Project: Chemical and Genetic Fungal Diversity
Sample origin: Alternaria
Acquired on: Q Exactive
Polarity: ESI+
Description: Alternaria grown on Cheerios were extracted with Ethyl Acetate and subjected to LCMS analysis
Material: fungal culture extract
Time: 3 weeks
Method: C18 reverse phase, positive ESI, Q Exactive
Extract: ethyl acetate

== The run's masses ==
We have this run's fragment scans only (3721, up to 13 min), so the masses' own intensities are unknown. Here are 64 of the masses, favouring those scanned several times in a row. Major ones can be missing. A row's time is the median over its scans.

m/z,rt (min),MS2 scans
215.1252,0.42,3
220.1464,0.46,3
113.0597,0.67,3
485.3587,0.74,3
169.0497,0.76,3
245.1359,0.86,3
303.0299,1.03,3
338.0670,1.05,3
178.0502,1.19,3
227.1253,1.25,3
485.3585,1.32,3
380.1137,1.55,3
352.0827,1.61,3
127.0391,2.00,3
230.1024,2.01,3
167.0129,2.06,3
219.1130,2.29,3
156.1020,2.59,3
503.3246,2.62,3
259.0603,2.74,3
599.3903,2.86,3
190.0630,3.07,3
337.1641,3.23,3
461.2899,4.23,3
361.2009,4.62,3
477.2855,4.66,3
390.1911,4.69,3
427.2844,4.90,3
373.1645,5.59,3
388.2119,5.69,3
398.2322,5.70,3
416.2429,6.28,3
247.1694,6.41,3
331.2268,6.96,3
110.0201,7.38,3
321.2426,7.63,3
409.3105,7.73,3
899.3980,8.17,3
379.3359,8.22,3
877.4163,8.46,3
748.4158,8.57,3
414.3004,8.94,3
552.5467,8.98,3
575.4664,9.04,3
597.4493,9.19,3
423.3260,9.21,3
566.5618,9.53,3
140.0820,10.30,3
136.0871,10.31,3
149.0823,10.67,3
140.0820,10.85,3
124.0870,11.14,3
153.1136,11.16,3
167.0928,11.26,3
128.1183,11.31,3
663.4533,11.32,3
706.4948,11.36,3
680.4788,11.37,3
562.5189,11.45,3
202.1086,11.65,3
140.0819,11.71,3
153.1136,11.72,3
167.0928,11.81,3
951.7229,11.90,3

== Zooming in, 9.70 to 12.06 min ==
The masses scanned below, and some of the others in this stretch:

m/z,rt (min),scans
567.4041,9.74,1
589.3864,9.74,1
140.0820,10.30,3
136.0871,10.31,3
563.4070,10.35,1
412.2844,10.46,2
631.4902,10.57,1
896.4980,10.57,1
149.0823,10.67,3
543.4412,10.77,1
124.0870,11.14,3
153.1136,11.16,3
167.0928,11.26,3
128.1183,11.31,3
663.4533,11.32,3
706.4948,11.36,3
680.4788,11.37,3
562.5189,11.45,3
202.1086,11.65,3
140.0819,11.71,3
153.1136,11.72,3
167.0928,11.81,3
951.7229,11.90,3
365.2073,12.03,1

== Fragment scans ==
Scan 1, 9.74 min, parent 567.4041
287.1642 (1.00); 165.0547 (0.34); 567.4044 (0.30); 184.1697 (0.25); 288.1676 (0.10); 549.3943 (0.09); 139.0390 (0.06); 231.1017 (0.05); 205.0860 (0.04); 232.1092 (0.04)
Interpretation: Ion C36H55O5+, likely [M+H]+ of C36H54O5; structure open.
Peak formulas, by exact mass:
- 139.0390: C7H7O3+
- 165.0547: C9H9O3+
- 205.0860: C12H13O3+
- 231.1017: C14H15O3+
- 287.1642: C18H23O3+
- 549.3943: C36H53O4+ (H2O lost)
- 567.4044: C36H55O5+ precursor

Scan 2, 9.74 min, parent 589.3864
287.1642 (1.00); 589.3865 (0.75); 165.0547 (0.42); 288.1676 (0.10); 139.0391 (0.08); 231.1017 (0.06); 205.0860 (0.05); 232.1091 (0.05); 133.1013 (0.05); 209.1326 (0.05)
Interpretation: Elutes with scan 1, and together they fit one molecule, C36H54O5, as [M+H]+ there and [M+Na]+ here. The ion is then C36H54NaO5+.
Peak formulas, by exact mass:
- 133.1013: C10H13+
- 139.0391: C7H7O3+
- 165.0547: C9H9O3+
- 205.0860: C12H13O3+
- 209.1326: C16H17+
- 231.1017: C14H15O3+
- 287.1642: C18H23O3+
- 589.3865: C36H54NaO5+ precursor

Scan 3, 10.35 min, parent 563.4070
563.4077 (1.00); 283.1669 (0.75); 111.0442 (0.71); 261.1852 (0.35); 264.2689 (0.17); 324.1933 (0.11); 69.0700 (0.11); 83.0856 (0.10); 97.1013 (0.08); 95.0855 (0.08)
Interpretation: Small ions: 111.0442 C6H7O2+, 97.1013 C7H13+, 95.0855 C7H11+, 83.0856 C6H11+, 69.0700 C5H9+.

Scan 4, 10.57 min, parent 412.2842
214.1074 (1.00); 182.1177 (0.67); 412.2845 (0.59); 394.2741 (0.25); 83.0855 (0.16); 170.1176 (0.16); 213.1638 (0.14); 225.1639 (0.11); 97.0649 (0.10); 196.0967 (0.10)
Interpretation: Composition C26H38NO3+; not identified further. Class: Prenol lipids.
Peak formulas, by exact mass:
- 83.0855: C6H11+
- 97.0649: C6H9O+
- 170.1176: C9H16NO2+
- 182.1177: C10H16NO2+
- 196.0967: C10H14NO3+
- 213.1638: C16H21+
- 225.1639: C17H21+
- 394.2741: C26H36NO2+ (H2O lost)
- 412.2845: C26H38NO3+ precursor

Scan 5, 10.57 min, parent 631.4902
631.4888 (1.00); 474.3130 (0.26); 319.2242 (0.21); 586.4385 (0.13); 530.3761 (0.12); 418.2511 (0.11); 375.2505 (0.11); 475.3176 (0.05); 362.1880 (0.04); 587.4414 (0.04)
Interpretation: Composition C37H68NaO6+; not identified further.

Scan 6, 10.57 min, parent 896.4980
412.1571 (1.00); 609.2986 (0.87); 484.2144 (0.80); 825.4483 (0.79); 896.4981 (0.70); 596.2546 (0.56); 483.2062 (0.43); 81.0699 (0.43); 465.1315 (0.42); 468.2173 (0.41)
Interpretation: Small ions: 81.0699 C6H9+.

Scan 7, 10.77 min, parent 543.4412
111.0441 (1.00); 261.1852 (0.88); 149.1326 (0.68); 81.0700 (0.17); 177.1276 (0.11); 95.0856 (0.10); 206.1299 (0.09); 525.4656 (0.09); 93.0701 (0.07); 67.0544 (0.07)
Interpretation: Best ion formula, uncertain: C35H59O4+.
Peak formulas, by exact mass:
- 67.0544: C5H7+
- 81.0700: C6H9+
- 93.0701: C7H9+
- 95.0856: C7H11+
- 111.0441: C6H7O2+
- 149.1326: C11H17+
- 177.1276: C12H17O+
- 261.1852: C17H25O2+

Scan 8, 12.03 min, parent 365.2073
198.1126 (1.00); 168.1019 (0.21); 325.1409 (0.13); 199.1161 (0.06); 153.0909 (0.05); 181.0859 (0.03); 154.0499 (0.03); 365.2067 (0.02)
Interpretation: Ranked ion formulas (unconfirmed): C19H29N2O5+ 0.48.

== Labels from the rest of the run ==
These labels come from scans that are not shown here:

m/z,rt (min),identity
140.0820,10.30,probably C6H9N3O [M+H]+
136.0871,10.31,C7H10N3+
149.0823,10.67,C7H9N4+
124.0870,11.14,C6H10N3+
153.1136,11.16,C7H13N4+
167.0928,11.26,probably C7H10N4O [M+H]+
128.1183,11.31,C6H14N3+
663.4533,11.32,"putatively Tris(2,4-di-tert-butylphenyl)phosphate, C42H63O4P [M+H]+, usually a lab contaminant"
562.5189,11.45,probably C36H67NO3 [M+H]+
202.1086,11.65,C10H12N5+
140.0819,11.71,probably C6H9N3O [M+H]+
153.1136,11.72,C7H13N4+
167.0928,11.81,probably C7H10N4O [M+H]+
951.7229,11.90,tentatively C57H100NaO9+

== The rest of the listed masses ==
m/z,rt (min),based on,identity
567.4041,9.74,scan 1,probably C36H54O5 [M+H]+
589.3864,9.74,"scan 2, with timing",probably [M+Na]+ of the molecule that gives 567.4041 (C36H54O5)
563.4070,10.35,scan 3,unknown
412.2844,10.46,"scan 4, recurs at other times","C26H38NO3+ (perhaps background, or a peak's tail)"
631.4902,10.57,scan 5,probably C37H68NaO6+
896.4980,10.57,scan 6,unknown
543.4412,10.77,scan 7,tentatively C35H59O4+
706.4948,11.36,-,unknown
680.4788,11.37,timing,"probably [M+NH4]+ of the molecule that gives 663.4533 (putatively Tris(2,4-di-tert-butylphenyl)phosphate), usually a lab contaminant"
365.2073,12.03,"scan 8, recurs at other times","unknown (perhaps background, or a peak's tail)"

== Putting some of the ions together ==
- At 9.74 min, 2 masses probably come from one molecule, C36H54O5: 567.4041 [M+H]+ and 589.3864 [M+Na]+.
- At 11.32 min, 2 masses probably come from one molecule, putatively Tris(2,4-di-tert-butylphenyl)phosphate (C42H63O4P), usually a lab contaminant: 663.4533 [M+H]+ and 680.4788 [M+NH4]+.